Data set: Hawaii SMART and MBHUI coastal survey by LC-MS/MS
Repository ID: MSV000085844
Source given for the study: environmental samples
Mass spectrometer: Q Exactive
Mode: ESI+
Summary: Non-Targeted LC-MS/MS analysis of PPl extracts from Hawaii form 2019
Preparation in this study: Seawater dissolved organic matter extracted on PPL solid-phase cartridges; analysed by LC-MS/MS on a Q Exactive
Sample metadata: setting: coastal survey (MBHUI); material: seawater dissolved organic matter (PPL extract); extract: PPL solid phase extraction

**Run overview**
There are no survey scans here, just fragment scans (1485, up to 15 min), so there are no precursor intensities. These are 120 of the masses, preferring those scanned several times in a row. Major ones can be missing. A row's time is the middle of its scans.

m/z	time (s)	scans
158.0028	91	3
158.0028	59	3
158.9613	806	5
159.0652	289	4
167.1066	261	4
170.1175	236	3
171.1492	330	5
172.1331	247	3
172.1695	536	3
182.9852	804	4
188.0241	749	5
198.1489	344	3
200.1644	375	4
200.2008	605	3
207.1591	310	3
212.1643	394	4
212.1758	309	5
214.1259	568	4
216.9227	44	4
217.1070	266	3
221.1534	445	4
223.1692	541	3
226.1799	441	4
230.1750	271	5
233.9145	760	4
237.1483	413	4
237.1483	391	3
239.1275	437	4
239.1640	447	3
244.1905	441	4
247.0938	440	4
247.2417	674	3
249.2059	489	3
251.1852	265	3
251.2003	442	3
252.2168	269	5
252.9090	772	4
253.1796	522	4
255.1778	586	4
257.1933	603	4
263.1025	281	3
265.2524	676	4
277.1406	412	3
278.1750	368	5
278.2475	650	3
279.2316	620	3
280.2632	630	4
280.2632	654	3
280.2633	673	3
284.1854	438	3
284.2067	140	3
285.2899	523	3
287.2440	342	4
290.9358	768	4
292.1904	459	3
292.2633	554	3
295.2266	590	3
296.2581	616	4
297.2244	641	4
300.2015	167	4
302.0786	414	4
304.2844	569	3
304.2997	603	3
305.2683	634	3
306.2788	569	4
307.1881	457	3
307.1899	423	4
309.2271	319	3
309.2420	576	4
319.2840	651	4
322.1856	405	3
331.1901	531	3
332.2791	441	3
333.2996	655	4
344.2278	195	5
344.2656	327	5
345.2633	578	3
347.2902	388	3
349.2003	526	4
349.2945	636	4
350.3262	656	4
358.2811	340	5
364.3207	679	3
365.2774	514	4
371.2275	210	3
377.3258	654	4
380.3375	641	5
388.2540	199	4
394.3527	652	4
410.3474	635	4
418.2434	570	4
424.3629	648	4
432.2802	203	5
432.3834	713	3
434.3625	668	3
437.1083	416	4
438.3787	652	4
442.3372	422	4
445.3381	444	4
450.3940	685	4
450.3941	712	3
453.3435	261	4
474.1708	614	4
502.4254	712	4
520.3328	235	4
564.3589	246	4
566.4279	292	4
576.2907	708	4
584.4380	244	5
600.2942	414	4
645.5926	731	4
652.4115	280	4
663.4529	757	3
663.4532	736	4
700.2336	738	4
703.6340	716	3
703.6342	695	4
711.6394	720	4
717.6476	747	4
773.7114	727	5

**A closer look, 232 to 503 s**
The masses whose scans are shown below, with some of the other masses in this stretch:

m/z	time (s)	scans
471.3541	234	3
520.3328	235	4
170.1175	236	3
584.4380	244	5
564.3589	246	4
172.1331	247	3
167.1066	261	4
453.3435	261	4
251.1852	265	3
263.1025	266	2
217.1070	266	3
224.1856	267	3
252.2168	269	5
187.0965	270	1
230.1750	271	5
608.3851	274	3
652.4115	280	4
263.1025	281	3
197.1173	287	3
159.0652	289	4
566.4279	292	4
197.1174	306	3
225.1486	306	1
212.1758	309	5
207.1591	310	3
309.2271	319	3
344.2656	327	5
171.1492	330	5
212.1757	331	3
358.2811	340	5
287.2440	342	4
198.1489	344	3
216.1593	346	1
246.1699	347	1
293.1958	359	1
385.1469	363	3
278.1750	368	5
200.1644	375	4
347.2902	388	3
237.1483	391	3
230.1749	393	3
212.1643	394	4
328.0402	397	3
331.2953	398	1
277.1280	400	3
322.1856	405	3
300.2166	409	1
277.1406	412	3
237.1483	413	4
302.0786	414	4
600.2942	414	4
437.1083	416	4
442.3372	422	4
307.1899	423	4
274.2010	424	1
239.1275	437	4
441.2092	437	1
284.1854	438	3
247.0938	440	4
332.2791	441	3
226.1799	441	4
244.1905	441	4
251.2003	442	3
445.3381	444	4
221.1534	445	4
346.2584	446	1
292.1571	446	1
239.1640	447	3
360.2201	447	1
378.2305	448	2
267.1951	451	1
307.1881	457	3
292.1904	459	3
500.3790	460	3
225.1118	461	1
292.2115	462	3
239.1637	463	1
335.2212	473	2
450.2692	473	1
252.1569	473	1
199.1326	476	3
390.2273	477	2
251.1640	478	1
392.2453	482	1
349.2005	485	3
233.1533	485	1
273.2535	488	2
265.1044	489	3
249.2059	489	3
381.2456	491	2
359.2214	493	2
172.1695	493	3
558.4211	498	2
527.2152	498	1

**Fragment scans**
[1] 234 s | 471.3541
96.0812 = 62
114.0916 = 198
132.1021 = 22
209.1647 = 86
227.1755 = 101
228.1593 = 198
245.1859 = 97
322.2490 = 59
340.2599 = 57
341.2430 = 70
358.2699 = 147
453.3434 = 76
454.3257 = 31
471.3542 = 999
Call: Composition C24H47N4O5+; not identified further. Confidence 1.00. Class: Fatty Acyls.
Fragment ions: m/z 96.0812 C6H10N+; m/z 114.0916 C6H12NO+; m/z 132.1021 C6H14NO2+; m/z 209.1647 C12H21N2O+; m/z 227.1755 C12H23N2O2+; m/z 228.1593 C12H22NO3+; m/z 245.1859 C12H25N2O3+; m/z 322.2490 C18H32N3O2+; m/z 340.2599 C18H34N3O3+; m/z 358.2699 C18H36N3O4+; m/z 453.3434 C24H45N4O4+; m/z 471.3542 C24H47N4O5+ precursor

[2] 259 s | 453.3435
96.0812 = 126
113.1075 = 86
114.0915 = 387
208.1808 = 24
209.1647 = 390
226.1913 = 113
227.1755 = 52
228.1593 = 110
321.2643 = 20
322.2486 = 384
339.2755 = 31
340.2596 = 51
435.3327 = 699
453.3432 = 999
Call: Composition C24H45N4O4+; not identified further. Confidence 0.99.
Fragment ions: m/z 96.0812 C6H10N+; m/z 113.1075 C6H13N2+; m/z 114.0915 C6H12NO+; m/z 209.1647 C12H21N2O+; m/z 226.1913 C12H24N3O+; m/z 227.1755 C12H23N2O2+; m/z 228.1593 C12H22NO3+; m/z 339.2755 C18H35N4O2+; m/z 340.2596 C18H34N3O3+; m/z 453.3432 C24H45N4O4+ precursor

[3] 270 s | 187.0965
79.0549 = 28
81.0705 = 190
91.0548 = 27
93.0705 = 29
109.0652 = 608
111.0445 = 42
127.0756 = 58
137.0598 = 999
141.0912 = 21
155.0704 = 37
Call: Ion C9H15O4+, likely [M+H]+ of C9H14O4; structure open. Confidence 0.97.
Fragment ions: m/z 81.0705 C6H9+; m/z 109.0652 C7H9O+; m/z 111.0445 C6H7O2+; m/z 127.0756 C7H11O2+; m/z 137.0598 C8H9O2+

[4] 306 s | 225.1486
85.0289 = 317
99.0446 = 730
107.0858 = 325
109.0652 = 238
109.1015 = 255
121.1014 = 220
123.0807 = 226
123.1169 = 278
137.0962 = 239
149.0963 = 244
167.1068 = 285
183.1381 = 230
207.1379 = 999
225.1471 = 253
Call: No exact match. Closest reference: 7-methylidene-10-oxo-4-propan-2-ylundec-5-enoic acid, C=C(C=CC(CCC(=O)O)C(C)C)CCC(C)=O ([M+H]+ 253.1798), shifted by -28.0313 (-C2H4). Formula C13H20O3, [M+H]+. The link is tentative.
Fragment ions: m/z 99.0446 C5H7O2+; m/z 107.0858 C8H11+; m/z 109.0652 C7H9O+; m/z 109.1015 C8H13+; m/z 123.0807 C8H11O+; m/z 137.0962 C9H13O+; m/z 149.0963 C10H13O+; m/z 167.1068 C10H15O2+; m/z 207.1379 C13H19O2+; m/z 225.1471 C13H21O3+ precursor

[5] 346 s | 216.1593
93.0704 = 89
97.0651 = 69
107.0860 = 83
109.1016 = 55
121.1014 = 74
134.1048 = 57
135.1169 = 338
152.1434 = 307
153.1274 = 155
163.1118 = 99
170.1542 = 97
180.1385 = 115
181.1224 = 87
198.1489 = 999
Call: Ion C11H22NO3+, likely [M+H]+ of C11H21NO3; structure open. Confidence 0.99.
Fragment ions: m/z 93.0704 C7H9+; m/z 97.0651 C6H9O+; m/z 107.0860 C8H11+; m/z 109.1016 C8H13+; m/z 135.1169 C10H15+; m/z 152.1434 C10H18N+; m/z 153.1274 C10H17O+; m/z 163.1118 C11H15O+; m/z 170.1542 C10H20NO+; m/z 180.1385 C11H18NO+; m/z 181.1224 C11H17O2+; m/z 198.1489 C11H20NO2+
Ranked candidates for C11H21NO3 [M+H]+: 11-amino-11-oxoundecanoic acid, NC(=O)CCCCCCCCCC(=O)O (in silico): 0.19; 11-amino-2-oxoundecanoic acid, NCCCCCCCCCC(=O)C(=O)O: 0.03; not listed: 0.78

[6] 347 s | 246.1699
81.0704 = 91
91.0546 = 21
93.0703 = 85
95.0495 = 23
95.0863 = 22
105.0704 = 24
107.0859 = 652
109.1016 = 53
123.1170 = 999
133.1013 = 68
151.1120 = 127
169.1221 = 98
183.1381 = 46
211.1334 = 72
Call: Composition C12H24NO4+; not identified further. Confidence 1.00. Class: Prenol lipids.
Fragment ions: m/z 81.0704 C6H9+; m/z 93.0703 C7H9+; m/z 107.0859 C8H11+; m/z 109.1016 C8H13+; m/z 123.1170 C9H15+; m/z 133.1013 C10H13+; m/z 151.1120 C10H15O+; m/z 169.1221 C10H17O2+; m/z 183.1381 C11H19O2+; m/z 211.1334 C12H19O3+

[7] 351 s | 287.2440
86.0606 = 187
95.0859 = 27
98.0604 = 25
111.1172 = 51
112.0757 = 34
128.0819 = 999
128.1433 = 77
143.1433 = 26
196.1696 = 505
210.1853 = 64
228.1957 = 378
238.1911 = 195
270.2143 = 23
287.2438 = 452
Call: Ion C14H31N4O2+, likely [M+H]+ of C14H30N4O2; structure open. Confidence 0.77.
Fragment ions: m/z 86.0606 C4H8NO+; m/z 111.1172 C8H15+; m/z 128.0819 C5H10N3O+; m/z 128.1433 C8H18N+; m/z 196.1696 C12H22NO+; m/z 210.1853 C13H24NO+; m/z 228.1957 C13H26NO2+; m/z 287.2438 C14H31N4O2+ precursor

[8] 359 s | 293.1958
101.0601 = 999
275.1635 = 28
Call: Ion C14H29O6+, likely [M+H]+ of C14H28O6; structure open. Confidence 0.97.
Fragment ions: m/z 101.0601 C5H9O2+
Ranked candidates for C14H28O6 [M+H]+: CCC(=O)OCCOCCOCCOCCOC(C)C (in silico): 0.05; CC(=O)OCC(C)OCC(C)OCC(C)OCC(C)O (in silico): 0.04; CC(=O)OC(C)COC(C)COC(C)COC(C)CO (in silico): 0.03; not listed: 0.88

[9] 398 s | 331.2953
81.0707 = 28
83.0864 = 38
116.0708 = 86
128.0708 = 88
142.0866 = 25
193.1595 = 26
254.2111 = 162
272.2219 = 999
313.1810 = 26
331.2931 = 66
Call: Losses from the precursor: C3H9N to 272.2219. Candidate ion formulas, none certain: C18H39N2O3+, score 0.59. The first would be C18H38N2O3 as [M+H]+. Assuming C18H39N2O3+: fragments: 272.2219 C15H30NO3+, 128.0708 C6H10NO2+, 116.0708 C5H10NO2+.

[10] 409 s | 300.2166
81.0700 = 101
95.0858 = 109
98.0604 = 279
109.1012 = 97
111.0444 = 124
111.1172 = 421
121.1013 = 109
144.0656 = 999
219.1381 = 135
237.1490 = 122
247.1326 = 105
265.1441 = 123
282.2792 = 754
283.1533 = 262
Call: Composition C16H30NO4+; not identified further. Confidence 0.97.
Fragment ions: m/z 81.0700 C6H9+; m/z 95.0858 C7H11+; m/z 98.0604 C5H8NO+; m/z 109.1012 C8H13+; m/z 111.0444 C6H7O2+; m/z 111.1172 C8H15+; m/z 144.0656 C6H10NO3+; m/z 219.1381 C14H19O2+; m/z 237.1490 C14H21O3+

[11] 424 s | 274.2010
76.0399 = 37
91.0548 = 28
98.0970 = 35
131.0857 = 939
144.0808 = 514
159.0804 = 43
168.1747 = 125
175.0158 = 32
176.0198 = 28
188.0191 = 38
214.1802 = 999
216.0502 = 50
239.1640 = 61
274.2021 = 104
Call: Ion C14H28NO4+, likely [M+H]+ of C14H27NO4; structure open. Confidence 0.98.
Fragment ions: m/z 131.0857 C10H11+; m/z 144.0808 C10H10N+; m/z 168.1747 C11H22N+; m/z 214.1802 C12H24NO2+; m/z 239.1640 C14H23O3+; m/z 274.2021 C14H28NO4+ precursor

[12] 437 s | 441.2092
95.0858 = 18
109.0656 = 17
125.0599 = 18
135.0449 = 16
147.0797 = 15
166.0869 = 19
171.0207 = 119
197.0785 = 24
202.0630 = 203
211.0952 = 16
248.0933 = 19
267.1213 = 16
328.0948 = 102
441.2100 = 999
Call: Likely (AA-BD)2 linear, O=C(O)CCCCC(=O)OCCCCOC(=O)CCCCC(=O)OCCCCO (C20H34O9, [M+Na]+). This ion alone may not settle the call. Confidence 0.73.
Fragment ions: m/z 95.0858 C7H11+; m/z 109.0656 C7H9O+; m/z 125.0599 C7H9O2+; m/z 135.0449 C8H7O2+; m/z 197.0785 C8H14NaO4+; m/z 202.0630 C12H10O3+•; m/z 211.0952 C9H16NaO4+; m/z 267.1213 C12H20NaO5+; m/z 441.2100 C20H34NaO9+ precursor

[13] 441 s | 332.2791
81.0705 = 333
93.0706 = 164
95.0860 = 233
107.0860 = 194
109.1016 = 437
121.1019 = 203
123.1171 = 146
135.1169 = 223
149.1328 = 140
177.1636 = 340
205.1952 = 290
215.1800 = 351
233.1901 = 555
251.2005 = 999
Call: Ion C18H38NO4+, likely [M+NH4]+ of C18H34O4; structure open. Confidence 0.96.
Fragment ions: m/z 81.0705 C6H9+; m/z 93.0706 C7H9+; m/z 95.0860 C7H11+; m/z 107.0860 C8H11+; m/z 109.1016 C8H13+; m/z 123.1171 C9H15+; m/z 135.1169 C10H15+; m/z 149.1328 C11H17+; m/z 177.1636 C13H21+; m/z 205.1952 C15H25+; m/z 215.1800 C16H23+; m/z 233.1901 C16H25O+; m/z 251.2005 C16H27O2+

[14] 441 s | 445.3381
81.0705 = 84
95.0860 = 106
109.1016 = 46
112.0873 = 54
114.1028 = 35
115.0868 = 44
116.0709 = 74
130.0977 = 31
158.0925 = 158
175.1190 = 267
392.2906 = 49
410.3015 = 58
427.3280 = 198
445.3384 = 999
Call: Ion C22H45N4O5+, likely [M+H]+ of C22H44N4O5; structure open. Confidence 0.99. Class: Carboxylic acids and derivatives.
Fragment ions: m/z 81.0705 C6H9+; m/z 95.0860 C7H11+; m/z 109.1016 C8H13+; m/z 112.0873 C5H10N3+; m/z 114.1028 C5H12N3+; m/z 115.0868 C5H11N2O+; m/z 116.0709 C5H10NO2+; m/z 130.0977 C5H12N3O+; m/z 158.0925 C6H12N3O2+; m/z 175.1190 C6H15N4O2+; m/z 410.3015 C22H40N3O4+; m/z 427.3280 C22H43N4O4+; m/z 445.3384 C22H45N4O5+ precursor

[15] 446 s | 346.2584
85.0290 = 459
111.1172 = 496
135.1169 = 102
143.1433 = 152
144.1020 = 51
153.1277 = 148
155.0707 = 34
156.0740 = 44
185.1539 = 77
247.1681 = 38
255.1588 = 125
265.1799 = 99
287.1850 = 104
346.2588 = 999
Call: [M+H]+ of CAR 11:0;O, C18H35NO5 (rule-based lipid annotation). Only the carbons, unsaturation and extra oxygens of the chain are known.
Fragment ions: m/z 85.0290 C4H5O2+; m/z 111.1172 C8H15+; m/z 135.1169 C10H15+; m/z 143.1433 C9H19O+; m/z 144.1020 C7H14NO2+; m/z 153.1277 C10H17O+; m/z 155.0707 C8H11O3+; m/z 185.1539 C11H21O2+; m/z 265.1799 C16H25O3+; m/z 346.2588 C18H36NO5+ precursor

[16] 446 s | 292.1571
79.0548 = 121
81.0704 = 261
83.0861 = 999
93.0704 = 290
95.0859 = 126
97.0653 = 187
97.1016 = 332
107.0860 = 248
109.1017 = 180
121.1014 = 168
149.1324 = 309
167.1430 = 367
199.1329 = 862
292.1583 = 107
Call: Composition C13H26NO4S+; not identified further. Confidence 1.00.
Fragment ions: m/z 79.0548 C6H7+; m/z 81.0704 C6H9+; m/z 83.0861 C6H11+; m/z 93.0704 C7H9+; m/z 95.0859 C7H11+; m/z 97.0653 C6H9O+; m/z 97.1016 C7H13+; m/z 107.0860 C8H11+; m/z 109.1017 C8H13+; m/z 149.1324 C11H17+; m/z 167.1430 C11H19O+; m/z 199.1329 C11H19O3+; m/z 292.1583 C13H26NO4S+ precursor

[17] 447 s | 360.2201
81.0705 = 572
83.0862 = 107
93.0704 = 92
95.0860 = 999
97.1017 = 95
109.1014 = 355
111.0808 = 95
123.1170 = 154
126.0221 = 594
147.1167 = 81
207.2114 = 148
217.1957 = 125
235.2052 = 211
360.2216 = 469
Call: Composition C18H34NO4S+; not identified further. Confidence 0.98. Class: Fatty Acyls.
Fragment ions: m/z 81.0705 C6H9+; m/z 83.0862 C6H11+; m/z 93.0704 C7H9+; m/z 95.0860 C7H11+; m/z 97.1017 C7H13+; m/z 109.1014 C8H13+; m/z 111.0808 C7H11O+; m/z 123.1170 C9H15+; m/z 126.0221 C2H8NO3S+; m/z 147.1167 C11H15+; m/z 207.2114 C15H27+; m/z 217.1957 C16H25+; m/z 360.2216 C18H34NO4S+ precursor

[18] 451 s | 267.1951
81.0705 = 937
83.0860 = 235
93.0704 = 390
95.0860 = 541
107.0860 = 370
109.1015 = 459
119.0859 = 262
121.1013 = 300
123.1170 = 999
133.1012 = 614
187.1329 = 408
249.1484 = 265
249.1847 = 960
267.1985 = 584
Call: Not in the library, but it fragments like 6-Oxocativic acid (CC1=CC(=O)C2C(C)(C)CCCC2(C)C1CCC(C)CC(=O)O) offset by -54.0470 = -C4H6. Formula C16H26O3, [M+H]+. The formula is firmer than the structure.
Fragment ions: m/z 81.0705 C6H9+; m/z 83.0860 C6H11+; m/z 93.0704 C7H9+; m/z 95.0860 C7H11+; m/z 107.0860 C8H11+; m/z 109.1015 C8H13+; m/z 119.0859 C9H11+; m/z 123.1170 C9H15+; m/z 133.1012 C10H13+; m/z 249.1847 C16H25O2+; m/z 267.1985 C16H27O3+ precursor

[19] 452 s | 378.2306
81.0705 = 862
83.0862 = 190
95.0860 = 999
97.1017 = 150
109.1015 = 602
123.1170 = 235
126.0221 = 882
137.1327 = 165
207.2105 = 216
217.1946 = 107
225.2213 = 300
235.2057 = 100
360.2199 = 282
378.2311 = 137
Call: Ion C18H36NO5S+, likely [M+H]+ of C18H35NO5S; structure open. Confidence 0.93. Class: Fatty Acyls.
Fragment ions: m/z 81.0705 C6H9+; m/z 83.0862 C6H11+; m/z 95.0860 C7H11+; m/z 97.1017 C7H13+; m/z 109.1015 C8H13+; m/z 123.1170 C9H15+; m/z 126.0221 C2H8NO3S+; m/z 137.1327 C10H17+; m/z 207.2105 C15H27+; m/z 225.2213 C15H29O+; m/z 235.2057 C16H27O+; m/z 378.2311 C18H36NO5S+ precursor

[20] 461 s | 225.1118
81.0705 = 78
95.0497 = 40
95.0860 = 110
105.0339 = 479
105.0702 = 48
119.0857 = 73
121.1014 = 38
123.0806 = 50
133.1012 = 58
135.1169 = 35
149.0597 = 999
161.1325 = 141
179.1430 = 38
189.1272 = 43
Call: Ion C12H17O4+, likely [M+H]+ of C12H16O4; structure open. Confidence 0.95. Class: Benzene and substituted derivatives.
Fragment ions: m/z 81.0705 C6H9+; m/z 95.0497 C6H7O+; m/z 95.0860 C7H11+; m/z 105.0339 C7H5O+; m/z 105.0702 C8H9+; m/z 119.0857 C9H11+; m/z 123.0806 C8H11O+; m/z 133.1012 C10H13+; m/z 149.0597 C9H9O2+
Ranked candidates for C12H16O4 [M+H]+: 2-(2-methoxyethoxy)ethyl benzoate, COCCOCCOC(=O)c1ccccc1: 0.48; not listed: 0.52

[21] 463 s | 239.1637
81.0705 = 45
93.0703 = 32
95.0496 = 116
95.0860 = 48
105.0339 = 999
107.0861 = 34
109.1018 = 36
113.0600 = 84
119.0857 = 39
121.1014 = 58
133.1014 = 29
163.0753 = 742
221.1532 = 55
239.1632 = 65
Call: Composition C14H23O3+; not identified further. Confidence 0.96.
Fragment ions: m/z 81.0705 C6H9+; m/z 95.0496 C6H7O+; m/z 95.0860 C7H11+; m/z 105.0339 C7H5O+; m/z 113.0600 C6H9O2+; m/z 239.1632 C14H23O3+ precursor

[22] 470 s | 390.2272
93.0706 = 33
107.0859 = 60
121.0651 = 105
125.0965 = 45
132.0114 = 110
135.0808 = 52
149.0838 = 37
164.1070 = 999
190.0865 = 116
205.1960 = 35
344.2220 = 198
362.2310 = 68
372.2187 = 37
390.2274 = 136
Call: Composition C22H32NO5+; not identified further. Confidence 0.99.
Fragment ions: m/z 107.0859 C8H11+; m/z 121.0651 C8H9O+; m/z 125.0965 C8H13O+; m/z 135.0808 C9H11O+; m/z 164.1070 C10H14NO+; m/z 190.0865 C11H12NO2+; m/z 344.2220 C21H30NO3+; m/z 390.2274 C22H32NO5+ precursor

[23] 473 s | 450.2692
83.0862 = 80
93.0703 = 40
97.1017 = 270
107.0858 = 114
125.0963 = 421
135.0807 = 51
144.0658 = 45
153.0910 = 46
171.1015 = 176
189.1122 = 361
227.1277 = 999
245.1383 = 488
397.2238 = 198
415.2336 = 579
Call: Composition C21H40NO9+; not identified further. Confidence 1.00.
Fragment ions: m/z 83.0862 C6H11+; m/z 93.0703 C7H9+; m/z 97.1017 C7H13+; m/z 107.0858 C8H11+; m/z 125.0963 C8H13O+; m/z 135.0807 C9H11O+; m/z 153.0910 C9H13O2+; m/z 171.1015 C9H15O3+; m/z 189.1122 C9H17O4+; m/z 227.1277 C12H19O4+; m/z 245.1383 C12H21O5+; m/z 397.2238 C21H33O7+; m/z 415.2336 C21H35O8+

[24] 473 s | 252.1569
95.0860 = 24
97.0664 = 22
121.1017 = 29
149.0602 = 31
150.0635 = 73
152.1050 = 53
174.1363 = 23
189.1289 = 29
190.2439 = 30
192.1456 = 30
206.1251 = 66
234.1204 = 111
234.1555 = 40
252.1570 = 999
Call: Tentative composition C12H23NNaO3+. This ion alone may not settle the call.

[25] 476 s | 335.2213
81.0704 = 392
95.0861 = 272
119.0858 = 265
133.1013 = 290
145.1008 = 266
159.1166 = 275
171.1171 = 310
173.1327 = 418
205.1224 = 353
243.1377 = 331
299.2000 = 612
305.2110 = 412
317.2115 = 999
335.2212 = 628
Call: Ion C20H31O4+, likely [M+H]+ of C20H30O4; structure open. Confidence 0.82.
Fragment ions: m/z 81.0704 C6H9+; m/z 95.0861 C7H11+; m/z 119.0858 C9H11+; m/z 133.1013 C10H13+; m/z 145.1008 C11H13+; m/z 159.1166 C12H15+; m/z 171.1171 C13H15+; m/z 173.1327 C13H17+; m/z 205.1224 C13H17O2+; m/z 305.2110 C19H29O3+; m/z 317.2115 C20H29O3+; m/z 335.2212 C20H31O4+ precursor

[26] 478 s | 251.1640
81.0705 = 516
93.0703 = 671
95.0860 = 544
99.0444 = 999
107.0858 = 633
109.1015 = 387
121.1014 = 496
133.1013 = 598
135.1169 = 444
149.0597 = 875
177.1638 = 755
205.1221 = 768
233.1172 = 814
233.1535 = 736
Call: Losses from the precursor: H2O to 233.1535, C2H6O to 205.1221, C2H2O3 to 177.1638. Small ions: 135.1169 C10H15+, 133.1013 C10H13+, 109.1015 C8H13+, 107.0858 C8H11+, 99.0444 C5H7O2+, 95.0860 C7H11+, 93.0703 C7H9+, 81.0705 C6H9+.

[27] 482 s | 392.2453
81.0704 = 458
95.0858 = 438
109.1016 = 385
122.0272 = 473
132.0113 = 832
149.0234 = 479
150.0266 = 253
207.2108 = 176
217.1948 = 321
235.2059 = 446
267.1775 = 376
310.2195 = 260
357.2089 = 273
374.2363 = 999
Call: Losses from the precursor: H2O to 374.2363, H2O + NH3 to 357.2089. Small ions: 149.0234 C8H5O3+, 109.1016 C8H13+, 95.0858 C7H11+, 81.0704 C6H9+. Commonly read as 149.0234 (phthalate), though other structures fit. Candidate ion formulas, none certain: C19H38NO5S+, score 0.21.

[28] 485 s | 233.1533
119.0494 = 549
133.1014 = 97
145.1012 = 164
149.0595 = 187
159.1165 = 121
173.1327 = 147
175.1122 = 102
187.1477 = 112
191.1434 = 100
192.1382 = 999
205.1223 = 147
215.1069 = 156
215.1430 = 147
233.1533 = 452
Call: Composition C15H21O2+; not identified further. Confidence 1.00.
Fragment ions: m/z 119.0494 C8H7O+; m/z 133.1014 C10H13+; m/z 145.1012 C11H13+; m/z 149.0595 C9H9O2+; m/z 159.1165 C12H15+; m/z 173.1327 C13H17+; m/z 175.1122 C12H15O+; m/z 187.1477 C14H19+; m/z 191.1434 C13H19O+; m/z 205.1223 C13H17O2+; m/z 215.1430 C15H19O+; m/z 233.1533 C15H21O2+ precursor

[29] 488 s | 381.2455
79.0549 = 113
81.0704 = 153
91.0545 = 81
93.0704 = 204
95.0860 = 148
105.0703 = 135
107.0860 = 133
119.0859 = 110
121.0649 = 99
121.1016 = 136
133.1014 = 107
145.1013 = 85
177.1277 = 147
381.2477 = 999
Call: Candidate ion formulas, none certain: C22H37O3S+, score 0.54. Assuming C22H37O3S+: fragments: 177.1277 C12H17O+, 145.1013 C11H13+, 133.1014 C10H13+, 121.0649 C8H9O+, 119.0859 C9H11+, 107.0860 C8H11+, 105.0703 C8H9+, 95.0860 C7H11+, 93.0704 C7H9+, 91.0545 C7H7+, 81.0704 C6H9+, 79.0549 C6H7+.

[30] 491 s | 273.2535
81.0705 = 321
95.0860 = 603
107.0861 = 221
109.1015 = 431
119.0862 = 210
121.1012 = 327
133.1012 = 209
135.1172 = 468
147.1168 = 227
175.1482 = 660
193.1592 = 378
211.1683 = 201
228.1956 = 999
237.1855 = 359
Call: Losses from the precursor: C2H7N to 228.1956.

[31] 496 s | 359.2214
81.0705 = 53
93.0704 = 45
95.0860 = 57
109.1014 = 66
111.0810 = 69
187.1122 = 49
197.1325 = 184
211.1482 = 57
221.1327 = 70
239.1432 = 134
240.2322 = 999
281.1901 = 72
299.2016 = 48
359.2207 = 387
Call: Composition C22H31O4+; not identified further.

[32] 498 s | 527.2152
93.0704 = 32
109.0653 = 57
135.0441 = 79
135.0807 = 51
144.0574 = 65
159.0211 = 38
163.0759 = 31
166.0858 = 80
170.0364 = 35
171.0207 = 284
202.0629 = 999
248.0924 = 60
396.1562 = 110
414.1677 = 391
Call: Small ions: 135.0807 C9H11O+, 109.0653 C7H9O+.

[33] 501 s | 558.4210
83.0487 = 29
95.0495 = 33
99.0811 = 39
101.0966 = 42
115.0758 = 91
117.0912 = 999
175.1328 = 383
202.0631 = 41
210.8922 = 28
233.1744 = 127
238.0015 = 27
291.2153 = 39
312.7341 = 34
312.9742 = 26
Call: [M+NH4]+ of C27H56O10; best candidate, uncertain: PPG (9), CC(O)COC(C)COC(C)COC(C)COC(C)COC(C)COC(C)COC(C)COC(C)CO. Confidence 0.66.
Fragment ions: m/z 101.0966 C6H13O+; m/z 115.0758 C6H11O2+; m/z 117.0912 C6H13O2+; m/z 175.1328 C9H19O3+
Ranked candidates for C27H56O10 [M+NH4]+: PPG (9), CC(O)COC(C)COC(C)COC(C)COC(C)COC(C)COC(C)COC(C)COC(C)CO: 0.66; not listed: 0.34

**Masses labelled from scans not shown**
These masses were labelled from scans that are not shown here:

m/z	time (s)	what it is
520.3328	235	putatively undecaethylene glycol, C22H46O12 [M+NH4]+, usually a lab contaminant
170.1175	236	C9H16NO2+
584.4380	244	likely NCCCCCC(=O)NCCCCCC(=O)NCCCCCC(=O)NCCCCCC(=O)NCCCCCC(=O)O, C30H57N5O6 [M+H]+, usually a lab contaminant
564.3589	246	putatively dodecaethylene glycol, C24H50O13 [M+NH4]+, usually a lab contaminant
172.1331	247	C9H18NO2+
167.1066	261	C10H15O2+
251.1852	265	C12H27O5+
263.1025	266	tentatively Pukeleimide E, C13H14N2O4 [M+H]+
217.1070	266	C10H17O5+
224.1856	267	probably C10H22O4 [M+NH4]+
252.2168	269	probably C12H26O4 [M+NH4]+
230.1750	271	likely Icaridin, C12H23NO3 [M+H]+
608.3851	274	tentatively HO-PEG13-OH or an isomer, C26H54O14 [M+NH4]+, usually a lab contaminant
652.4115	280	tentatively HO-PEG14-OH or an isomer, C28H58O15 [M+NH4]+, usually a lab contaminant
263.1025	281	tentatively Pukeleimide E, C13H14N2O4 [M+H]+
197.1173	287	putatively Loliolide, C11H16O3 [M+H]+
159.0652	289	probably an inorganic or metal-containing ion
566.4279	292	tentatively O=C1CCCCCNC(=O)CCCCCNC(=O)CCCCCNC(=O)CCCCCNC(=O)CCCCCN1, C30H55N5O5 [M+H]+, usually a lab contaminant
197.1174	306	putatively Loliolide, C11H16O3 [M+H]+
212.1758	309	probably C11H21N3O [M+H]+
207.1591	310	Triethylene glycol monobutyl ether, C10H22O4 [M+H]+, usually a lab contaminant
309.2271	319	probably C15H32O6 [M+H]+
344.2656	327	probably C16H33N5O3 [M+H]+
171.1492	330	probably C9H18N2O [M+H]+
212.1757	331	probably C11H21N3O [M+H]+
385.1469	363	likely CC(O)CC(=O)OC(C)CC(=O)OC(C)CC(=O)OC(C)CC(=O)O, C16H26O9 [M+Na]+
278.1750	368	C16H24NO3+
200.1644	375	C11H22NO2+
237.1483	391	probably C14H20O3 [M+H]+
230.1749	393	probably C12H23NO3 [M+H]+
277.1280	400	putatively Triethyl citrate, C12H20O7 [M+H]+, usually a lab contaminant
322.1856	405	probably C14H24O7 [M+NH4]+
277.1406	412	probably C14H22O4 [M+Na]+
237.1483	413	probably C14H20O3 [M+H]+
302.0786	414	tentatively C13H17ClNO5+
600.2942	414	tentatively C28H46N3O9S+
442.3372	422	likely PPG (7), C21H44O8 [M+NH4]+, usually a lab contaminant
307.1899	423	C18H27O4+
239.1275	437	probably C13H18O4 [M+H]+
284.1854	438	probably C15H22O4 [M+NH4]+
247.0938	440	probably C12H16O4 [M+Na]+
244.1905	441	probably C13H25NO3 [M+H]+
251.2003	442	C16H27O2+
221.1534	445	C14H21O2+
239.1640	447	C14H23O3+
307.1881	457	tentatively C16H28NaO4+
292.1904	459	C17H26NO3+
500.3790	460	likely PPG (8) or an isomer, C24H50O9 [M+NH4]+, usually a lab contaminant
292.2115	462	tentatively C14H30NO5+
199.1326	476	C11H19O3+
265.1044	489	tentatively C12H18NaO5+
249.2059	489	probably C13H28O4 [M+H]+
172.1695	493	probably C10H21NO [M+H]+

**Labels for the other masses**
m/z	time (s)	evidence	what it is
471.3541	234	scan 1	C24H47N4O5+
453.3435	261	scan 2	C24H45N4O4+
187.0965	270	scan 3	probably C9H14O4 [M+H]+
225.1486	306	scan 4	probably C13H20O3 [M+H]+
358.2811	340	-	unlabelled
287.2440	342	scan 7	probably C14H30N4O2 [M+H]+
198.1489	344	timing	probably [M+H-H2O]+ of the molecule that gives 216.1593 (C11H21NO3)
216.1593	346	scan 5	probably C11H21NO3 [M+H]+
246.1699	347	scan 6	C12H24NO4+
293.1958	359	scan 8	probably C14H28O6 [M+H]+
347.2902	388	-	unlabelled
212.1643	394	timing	probably [M+H-H2O]+ of the molecule that gives 230.1749 (C12H23NO3)
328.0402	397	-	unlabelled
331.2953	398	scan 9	unlabelled
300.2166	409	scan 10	C16H30NO4+
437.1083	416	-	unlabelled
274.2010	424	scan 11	probably C14H27NO4 [M+H]+
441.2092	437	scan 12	likely (AA-BD)2 linear, C20H34O9 [M+Na]+, usually a lab contaminant
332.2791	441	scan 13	probably C18H34O4 [M+NH4]+
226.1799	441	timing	probably [M+H-H2O]+ of the molecule that gives 244.1905 (C13H25NO3)
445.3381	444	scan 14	probably C22H44N4O5 [M+H]+
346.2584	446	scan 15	CAR 11:0;O, C18H35NO5 [M+H]+
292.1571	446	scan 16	C13H26NO4S+
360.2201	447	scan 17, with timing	probably [M+H-H2O]+ of the molecule that gives 378.2305 (C18H35NO5S)
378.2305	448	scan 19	probably C18H35NO5S [M+H]+
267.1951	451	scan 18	probably C16H26O3 [M+H]+
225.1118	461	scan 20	probably C12H16O4 [M+H]+
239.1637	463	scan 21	C14H23O3+
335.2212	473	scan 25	probably C20H30O4 [M+H]+
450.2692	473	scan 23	C21H40NO9+
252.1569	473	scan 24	tentatively C12H23NNaO3+
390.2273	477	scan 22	C22H32NO5+
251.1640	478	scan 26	unlabelled
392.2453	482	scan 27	unlabelled
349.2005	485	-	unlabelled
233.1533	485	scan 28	C15H21O2+
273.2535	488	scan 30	unlabelled
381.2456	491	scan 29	unlabelled
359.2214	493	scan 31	probably C22H31O4+
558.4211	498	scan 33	tentatively PPG (9), C27H56O10 [M+NH4]+, usually a lab contaminant
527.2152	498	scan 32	unlabelled

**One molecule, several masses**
- At 346 s, 2 masses probably come from one molecule, C11H21NO3: 216.1593 [M+H]+ and 198.1489 [M+H-H2O]+.
- At 393 s, 2 masses probably come from one molecule, C12H23NO3: 230.1749 [M+H]+ and 212.1643 [M+H-H2O]+.
- At 441 s, 2 masses probably come from one molecule, C13H25NO3: 244.1905 [M+H]+ and 226.1799 [M+H-H2O]+.
- At 448 s, 2 masses probably come from one molecule, C18H35NO5S: 378.2305 [M+H]+ and 360.2201 [M+H-H2O]+.